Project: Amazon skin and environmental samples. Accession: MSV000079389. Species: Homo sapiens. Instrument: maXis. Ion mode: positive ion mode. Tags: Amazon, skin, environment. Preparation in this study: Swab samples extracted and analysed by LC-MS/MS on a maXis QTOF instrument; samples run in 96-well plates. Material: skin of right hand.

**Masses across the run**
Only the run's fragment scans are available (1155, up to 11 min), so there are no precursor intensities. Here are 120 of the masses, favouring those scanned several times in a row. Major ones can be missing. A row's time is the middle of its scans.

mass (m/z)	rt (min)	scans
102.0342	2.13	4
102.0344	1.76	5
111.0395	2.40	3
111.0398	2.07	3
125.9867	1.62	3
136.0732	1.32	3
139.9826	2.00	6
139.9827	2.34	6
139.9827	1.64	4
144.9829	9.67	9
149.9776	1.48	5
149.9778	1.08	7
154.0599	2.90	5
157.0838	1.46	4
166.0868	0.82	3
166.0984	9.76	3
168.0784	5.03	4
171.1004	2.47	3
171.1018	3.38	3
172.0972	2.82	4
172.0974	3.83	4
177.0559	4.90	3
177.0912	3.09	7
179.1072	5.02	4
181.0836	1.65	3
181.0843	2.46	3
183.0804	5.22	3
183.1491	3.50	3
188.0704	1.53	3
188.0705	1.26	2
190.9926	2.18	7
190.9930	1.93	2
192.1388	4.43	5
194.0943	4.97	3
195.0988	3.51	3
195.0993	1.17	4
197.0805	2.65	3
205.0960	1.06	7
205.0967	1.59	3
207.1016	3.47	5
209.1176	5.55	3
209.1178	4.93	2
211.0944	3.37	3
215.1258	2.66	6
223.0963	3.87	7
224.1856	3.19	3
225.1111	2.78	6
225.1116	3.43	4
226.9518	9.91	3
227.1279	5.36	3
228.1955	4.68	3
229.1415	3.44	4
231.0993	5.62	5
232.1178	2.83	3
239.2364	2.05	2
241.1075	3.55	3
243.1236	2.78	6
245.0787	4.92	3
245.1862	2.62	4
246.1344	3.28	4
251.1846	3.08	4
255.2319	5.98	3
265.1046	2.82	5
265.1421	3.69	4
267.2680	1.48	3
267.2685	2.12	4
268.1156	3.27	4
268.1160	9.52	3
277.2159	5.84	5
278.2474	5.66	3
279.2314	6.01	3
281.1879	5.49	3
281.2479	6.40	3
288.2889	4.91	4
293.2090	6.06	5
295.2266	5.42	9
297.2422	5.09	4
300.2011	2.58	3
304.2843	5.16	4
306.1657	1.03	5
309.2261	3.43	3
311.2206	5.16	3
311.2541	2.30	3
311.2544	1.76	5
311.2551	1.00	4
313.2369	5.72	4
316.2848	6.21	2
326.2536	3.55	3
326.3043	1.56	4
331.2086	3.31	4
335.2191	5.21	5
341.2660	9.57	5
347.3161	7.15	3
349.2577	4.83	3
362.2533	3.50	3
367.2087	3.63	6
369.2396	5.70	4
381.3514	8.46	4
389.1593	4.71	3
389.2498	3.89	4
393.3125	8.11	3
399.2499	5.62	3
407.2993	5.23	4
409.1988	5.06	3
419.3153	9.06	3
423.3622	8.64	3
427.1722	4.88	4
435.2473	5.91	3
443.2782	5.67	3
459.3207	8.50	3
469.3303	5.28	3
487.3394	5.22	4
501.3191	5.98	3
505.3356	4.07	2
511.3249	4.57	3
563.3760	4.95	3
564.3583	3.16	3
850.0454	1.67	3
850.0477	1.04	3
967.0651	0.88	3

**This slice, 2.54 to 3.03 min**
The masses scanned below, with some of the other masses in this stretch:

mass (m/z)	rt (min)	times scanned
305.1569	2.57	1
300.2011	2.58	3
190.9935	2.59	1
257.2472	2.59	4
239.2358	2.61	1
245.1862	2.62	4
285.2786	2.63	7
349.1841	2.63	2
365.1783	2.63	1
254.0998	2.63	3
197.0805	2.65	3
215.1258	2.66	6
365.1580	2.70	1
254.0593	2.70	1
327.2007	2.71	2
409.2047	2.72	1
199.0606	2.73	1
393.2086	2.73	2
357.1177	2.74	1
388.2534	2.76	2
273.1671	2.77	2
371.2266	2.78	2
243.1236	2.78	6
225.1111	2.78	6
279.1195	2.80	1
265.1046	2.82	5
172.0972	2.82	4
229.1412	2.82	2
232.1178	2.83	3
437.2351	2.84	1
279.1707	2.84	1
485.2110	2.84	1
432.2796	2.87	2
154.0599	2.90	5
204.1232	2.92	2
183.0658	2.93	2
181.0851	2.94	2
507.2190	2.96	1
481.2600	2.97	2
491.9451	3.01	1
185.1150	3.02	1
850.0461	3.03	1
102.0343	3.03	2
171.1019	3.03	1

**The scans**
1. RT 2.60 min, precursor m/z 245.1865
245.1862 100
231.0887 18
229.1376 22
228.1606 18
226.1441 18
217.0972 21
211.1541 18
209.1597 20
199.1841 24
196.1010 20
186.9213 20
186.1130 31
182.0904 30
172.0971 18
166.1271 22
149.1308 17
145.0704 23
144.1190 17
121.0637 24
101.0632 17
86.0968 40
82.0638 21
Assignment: Tentative composition C12H25N2O3+.

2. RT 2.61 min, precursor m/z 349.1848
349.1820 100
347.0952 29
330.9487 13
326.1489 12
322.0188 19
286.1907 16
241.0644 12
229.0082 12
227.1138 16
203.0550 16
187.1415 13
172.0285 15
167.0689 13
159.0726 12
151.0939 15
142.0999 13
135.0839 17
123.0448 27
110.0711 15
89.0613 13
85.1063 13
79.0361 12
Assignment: Tentative composition C14H30NaO8+. Another ion of the same compound would help confirm this. Some main peaks are unassigned, so the spectrum may be mixed.

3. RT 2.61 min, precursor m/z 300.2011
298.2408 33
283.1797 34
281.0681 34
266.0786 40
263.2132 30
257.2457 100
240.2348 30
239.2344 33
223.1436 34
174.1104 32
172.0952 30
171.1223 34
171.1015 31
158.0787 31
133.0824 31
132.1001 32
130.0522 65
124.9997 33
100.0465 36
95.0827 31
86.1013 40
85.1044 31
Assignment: Tentative composition C12H30NO7+. This scan alone may not settle the call. Some main peaks are unassigned, so the spectrum may be mixed.

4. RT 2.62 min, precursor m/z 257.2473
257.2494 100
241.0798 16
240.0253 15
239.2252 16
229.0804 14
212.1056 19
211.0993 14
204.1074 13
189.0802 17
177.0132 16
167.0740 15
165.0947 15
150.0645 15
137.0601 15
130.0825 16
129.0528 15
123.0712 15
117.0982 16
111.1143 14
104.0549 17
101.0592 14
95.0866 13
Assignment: Tentative composition C16H33O2+. This scan alone may not settle the call. Some main peaks are unassigned, so the spectrum may be mixed.

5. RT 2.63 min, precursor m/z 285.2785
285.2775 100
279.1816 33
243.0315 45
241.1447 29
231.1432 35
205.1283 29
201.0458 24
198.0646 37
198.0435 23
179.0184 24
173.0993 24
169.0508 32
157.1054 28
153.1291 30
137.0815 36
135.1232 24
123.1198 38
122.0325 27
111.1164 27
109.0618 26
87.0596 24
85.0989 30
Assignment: Tentative composition C18H37O2+. Some main peaks are unassigned, so the spectrum may be mixed.

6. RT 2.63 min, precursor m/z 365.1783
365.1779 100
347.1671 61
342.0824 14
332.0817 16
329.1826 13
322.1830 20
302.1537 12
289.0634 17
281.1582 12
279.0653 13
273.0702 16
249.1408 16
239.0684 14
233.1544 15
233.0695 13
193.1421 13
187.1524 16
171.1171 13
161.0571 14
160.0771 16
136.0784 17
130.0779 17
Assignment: Neutral losses: H2O to 347.1671. Small ions: 171.1171 C13H15+. Formula: undetermined. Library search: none.

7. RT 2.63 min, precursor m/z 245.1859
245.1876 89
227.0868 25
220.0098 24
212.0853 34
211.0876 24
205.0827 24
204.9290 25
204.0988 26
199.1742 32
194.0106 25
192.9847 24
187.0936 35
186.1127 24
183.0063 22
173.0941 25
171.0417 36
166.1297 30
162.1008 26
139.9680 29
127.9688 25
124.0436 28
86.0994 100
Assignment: Tentative composition C12H25N2O3+. This scan alone may not settle the call. Some main peaks are unassigned, so the spectrum may be mixed.

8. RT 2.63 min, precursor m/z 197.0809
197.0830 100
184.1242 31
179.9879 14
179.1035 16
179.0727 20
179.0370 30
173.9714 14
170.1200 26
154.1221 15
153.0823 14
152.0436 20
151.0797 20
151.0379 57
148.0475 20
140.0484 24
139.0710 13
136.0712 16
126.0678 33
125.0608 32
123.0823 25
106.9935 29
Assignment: Neutral losses: C2H6O to 151.0379. Small ions: 125.0608 C7H9O2+. Formula: undetermined. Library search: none.

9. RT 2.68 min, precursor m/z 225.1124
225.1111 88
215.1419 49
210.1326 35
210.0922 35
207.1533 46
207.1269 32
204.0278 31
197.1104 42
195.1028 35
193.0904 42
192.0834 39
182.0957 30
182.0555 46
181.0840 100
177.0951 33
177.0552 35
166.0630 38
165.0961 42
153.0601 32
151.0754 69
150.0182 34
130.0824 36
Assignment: Composition C12H17O4+; not identified further. Some main peaks are unassigned, so the spectrum may be mixed.

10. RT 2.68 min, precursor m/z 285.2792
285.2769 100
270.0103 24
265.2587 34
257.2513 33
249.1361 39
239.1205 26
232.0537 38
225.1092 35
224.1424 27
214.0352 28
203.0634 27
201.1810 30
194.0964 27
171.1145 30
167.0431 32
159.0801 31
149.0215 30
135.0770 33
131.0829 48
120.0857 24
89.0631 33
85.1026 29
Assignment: Tentative composition C18H37O2+. Some main peaks are unassigned, so the spectrum may be mixed.

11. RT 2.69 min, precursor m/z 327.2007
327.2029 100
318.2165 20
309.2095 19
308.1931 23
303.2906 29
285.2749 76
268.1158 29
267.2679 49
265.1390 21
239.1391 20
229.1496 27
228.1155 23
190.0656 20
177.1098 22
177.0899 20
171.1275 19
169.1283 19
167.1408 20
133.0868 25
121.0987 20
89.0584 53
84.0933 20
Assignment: Tentative composition C14H31O8+. This scan alone may not settle the call. Some main peaks are unassigned, so the spectrum may be mixed.

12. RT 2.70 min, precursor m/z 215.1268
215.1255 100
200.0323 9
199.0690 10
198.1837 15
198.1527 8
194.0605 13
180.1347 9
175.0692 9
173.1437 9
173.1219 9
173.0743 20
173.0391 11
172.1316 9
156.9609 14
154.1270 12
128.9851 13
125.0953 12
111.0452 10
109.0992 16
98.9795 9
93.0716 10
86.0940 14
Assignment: Formula: undetermined. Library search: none.

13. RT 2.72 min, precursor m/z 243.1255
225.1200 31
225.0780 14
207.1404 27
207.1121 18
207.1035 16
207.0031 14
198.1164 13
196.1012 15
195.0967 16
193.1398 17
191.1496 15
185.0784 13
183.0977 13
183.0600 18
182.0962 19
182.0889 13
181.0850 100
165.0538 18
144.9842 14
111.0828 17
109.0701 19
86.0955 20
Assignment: Neutral losses: 2 H2O to 207.1035, C5H8O4 to 111.0828. Small ions: 86.0955 C5H12N+. Possible markers: 86.0955 (leucine or isoleucine immonium). Formula: undetermined. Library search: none.

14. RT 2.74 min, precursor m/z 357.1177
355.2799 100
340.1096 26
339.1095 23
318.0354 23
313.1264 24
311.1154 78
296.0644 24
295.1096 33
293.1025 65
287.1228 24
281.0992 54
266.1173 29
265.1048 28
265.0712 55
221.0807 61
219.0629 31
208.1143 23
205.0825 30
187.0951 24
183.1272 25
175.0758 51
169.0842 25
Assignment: Neutral losses: CO2 to 313.1264, CH2O2 + H2O to 293.1025. Formula: undetermined. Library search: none.

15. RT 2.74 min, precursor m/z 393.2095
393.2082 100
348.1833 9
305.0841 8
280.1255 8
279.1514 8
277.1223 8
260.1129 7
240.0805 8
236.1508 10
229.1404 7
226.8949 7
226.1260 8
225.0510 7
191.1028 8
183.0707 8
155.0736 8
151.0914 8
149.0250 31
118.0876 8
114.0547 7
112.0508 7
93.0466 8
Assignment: Composition C16H34NaO9+; not identified further. Another ion of the same compound would help confirm this.

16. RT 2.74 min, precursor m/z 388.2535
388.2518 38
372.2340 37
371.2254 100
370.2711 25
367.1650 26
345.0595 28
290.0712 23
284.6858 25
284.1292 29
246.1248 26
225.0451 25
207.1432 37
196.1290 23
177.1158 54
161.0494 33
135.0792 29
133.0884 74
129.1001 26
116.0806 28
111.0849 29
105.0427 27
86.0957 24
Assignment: Tentative composition C16H38NO9+. This scan alone may not settle the call. Some main peaks are unassigned, so the spectrum may be mixed.

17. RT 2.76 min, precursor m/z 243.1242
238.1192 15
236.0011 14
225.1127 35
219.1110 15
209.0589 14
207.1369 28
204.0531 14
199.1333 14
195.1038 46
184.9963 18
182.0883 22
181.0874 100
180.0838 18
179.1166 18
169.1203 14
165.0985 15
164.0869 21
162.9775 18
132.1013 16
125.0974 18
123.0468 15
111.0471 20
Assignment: Tentative composition C12H19O5+. This scan alone may not settle the call. Some main peaks are unassigned, so the spectrum may be mixed.

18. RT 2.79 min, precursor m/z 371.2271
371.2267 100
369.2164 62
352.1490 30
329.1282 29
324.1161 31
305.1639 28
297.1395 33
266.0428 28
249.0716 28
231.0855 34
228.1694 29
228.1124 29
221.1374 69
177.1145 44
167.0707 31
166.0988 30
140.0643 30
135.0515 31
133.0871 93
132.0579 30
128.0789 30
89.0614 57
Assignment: Composition C16H35O9+; not identified further. This scan alone may not settle the call. Some main peaks are unassigned, so the spectrum may be mixed.

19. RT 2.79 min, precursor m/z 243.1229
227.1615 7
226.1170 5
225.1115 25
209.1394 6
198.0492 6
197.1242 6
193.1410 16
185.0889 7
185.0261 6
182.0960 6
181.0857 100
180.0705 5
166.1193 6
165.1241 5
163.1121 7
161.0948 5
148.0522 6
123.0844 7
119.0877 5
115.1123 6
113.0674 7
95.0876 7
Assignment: Ion C12H19O5+, likely [M+H]+ of C12H18O5; structure open. Confidence 0.82.
Fragment ions: 115.1123 C7H15O+; 163.1121 C11H15O+ (CH4O4 lost); 181.0857 C10H13O3+ (C2H6O2 lost); 225.1115 C12H17O4+ (H2O lost)

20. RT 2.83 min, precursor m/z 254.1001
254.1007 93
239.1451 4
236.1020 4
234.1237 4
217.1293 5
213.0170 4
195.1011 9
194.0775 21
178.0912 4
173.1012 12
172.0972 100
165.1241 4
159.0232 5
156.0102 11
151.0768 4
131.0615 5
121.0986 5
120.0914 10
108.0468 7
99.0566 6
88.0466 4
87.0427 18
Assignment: Tentative composition C10H17NNaO5+. Confidence 0.57. Likely class: Carboxylic acids and derivatives.
Fragment ions: 172.0972 C8H14NO3+ (C2H3NaO2 lost); 194.0775 C8H13NNaO3+ (C2H4O2 lost); 254.1007 C10H17NNaO5+ (precursor)
Possible structures for C10H17NO5 [M+Na]+ (probability): 2-[acetyl(2-acetyloxyethyl)amino]ethyl acetate, CC(=O)OCCN(CCOC(C)=O)C(C)=O 0.38; none of these 0.62

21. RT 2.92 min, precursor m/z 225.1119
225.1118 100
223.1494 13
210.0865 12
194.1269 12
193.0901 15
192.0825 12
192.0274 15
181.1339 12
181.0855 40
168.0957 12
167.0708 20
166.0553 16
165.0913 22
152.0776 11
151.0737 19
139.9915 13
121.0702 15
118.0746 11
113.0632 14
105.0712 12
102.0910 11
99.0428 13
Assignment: Tentative composition C12H17O4+. Some main peaks are unassigned, so the spectrum may be mixed.

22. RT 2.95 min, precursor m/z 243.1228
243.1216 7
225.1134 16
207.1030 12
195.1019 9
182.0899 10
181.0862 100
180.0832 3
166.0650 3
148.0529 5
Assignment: Ion C12H19O5+, likely [M+H]+ of C12H18O5; structure open. This scan alone may not settle the call. Confidence 0.71.
Fragment ions: 181.0862 C10H13O3+ (C2H6O2 lost); 195.1019 C11H15O3+ (CH4O2 lost); 225.1134 C12H17O4+ (H2O lost); 243.1216 C12H19O5+ (precursor)
Possible structures for C12H18O5 [M+H]+ (probability): 3-(2,4,5-trimethoxyphenyl)propane-1,2-diol, COc1cc(OC)c(OC)cc1CC(O)CO 0.12; COc1cc(CC(O)CO)cc(OC)c1OC 0.10; none of these 0.78

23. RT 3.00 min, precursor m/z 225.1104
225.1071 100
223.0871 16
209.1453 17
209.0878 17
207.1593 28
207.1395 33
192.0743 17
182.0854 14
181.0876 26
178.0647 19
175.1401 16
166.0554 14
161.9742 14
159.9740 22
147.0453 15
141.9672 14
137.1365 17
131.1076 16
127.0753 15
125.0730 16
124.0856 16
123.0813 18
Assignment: Small ions: 131.1076 C7H15O2+. Formula: undetermined. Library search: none.

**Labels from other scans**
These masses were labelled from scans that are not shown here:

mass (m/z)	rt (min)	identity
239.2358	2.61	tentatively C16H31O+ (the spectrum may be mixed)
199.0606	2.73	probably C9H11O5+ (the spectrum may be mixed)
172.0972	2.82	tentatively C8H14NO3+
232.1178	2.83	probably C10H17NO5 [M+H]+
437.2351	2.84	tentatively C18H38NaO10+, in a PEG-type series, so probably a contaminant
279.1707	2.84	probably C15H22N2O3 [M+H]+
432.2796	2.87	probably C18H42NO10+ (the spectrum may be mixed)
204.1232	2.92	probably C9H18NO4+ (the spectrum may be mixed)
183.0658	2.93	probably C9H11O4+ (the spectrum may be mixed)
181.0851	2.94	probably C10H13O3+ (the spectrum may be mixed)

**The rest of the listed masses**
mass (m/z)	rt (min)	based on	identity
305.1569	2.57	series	probably an ethoxylated polymer, in a series 44.026 Da apart in neutral mass
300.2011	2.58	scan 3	tentatively C12H30NO7+ (the spectrum may be mixed)
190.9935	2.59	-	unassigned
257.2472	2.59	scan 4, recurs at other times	tentatively C16H33O2+ (the spectrum may be mixed) (perhaps background, or a peak's tail)
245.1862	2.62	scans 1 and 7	tentatively C12H25N2O3+
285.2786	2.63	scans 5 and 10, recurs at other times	tentatively C18H37O2+ (the spectrum may be mixed) (perhaps background, or a peak's tail)
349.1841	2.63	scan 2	tentatively C14H30NaO8+ (the spectrum may be mixed), in a PEG-type series, so probably a contaminant
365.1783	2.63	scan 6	unassigned
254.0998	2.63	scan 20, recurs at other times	tentatively C10H17NNaO5+ (perhaps background, or a peak's tail)
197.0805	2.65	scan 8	unassigned
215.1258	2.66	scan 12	unassigned
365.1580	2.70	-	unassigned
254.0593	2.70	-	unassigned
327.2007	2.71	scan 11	tentatively C14H31O8+ (the spectrum may be mixed)
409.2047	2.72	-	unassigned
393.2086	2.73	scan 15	probably C16H34NaO9+, in a PEG-type series, so probably a contaminant
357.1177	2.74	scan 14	unassigned
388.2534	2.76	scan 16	tentatively C16H38NO9+ (the spectrum may be mixed)
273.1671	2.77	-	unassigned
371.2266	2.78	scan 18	probably C16H35O9+ (the spectrum may be mixed)
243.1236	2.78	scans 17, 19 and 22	probably C12H18O5 [M+H]+
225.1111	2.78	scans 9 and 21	probably C12H17O4+ (the spectrum may be mixed)
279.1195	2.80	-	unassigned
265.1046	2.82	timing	probably [M+Na]+ of the molecule that gives 243.1236 (C12H18O5)
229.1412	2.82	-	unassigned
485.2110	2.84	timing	probably [2M+Na]+ of the molecule that gives 232.1178 (C10H17NO5)
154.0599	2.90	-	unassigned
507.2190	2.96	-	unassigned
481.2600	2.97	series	probably an ethoxylated polymer, in a series 44.026 Da apart in neutral mass
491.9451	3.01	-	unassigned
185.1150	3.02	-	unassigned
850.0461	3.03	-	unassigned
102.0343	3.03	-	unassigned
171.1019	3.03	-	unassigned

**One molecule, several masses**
- At 2.78 min, 2 masses probably come from one molecule, C12H18O5: 243.1236 [M+H]+ and 265.1046 [M+Na]+.
- At 2.83 min, 2 masses probably come from one molecule, C10H17NO5: 232.1178 [M+H]+ and 485.2110 [2M+Na]+.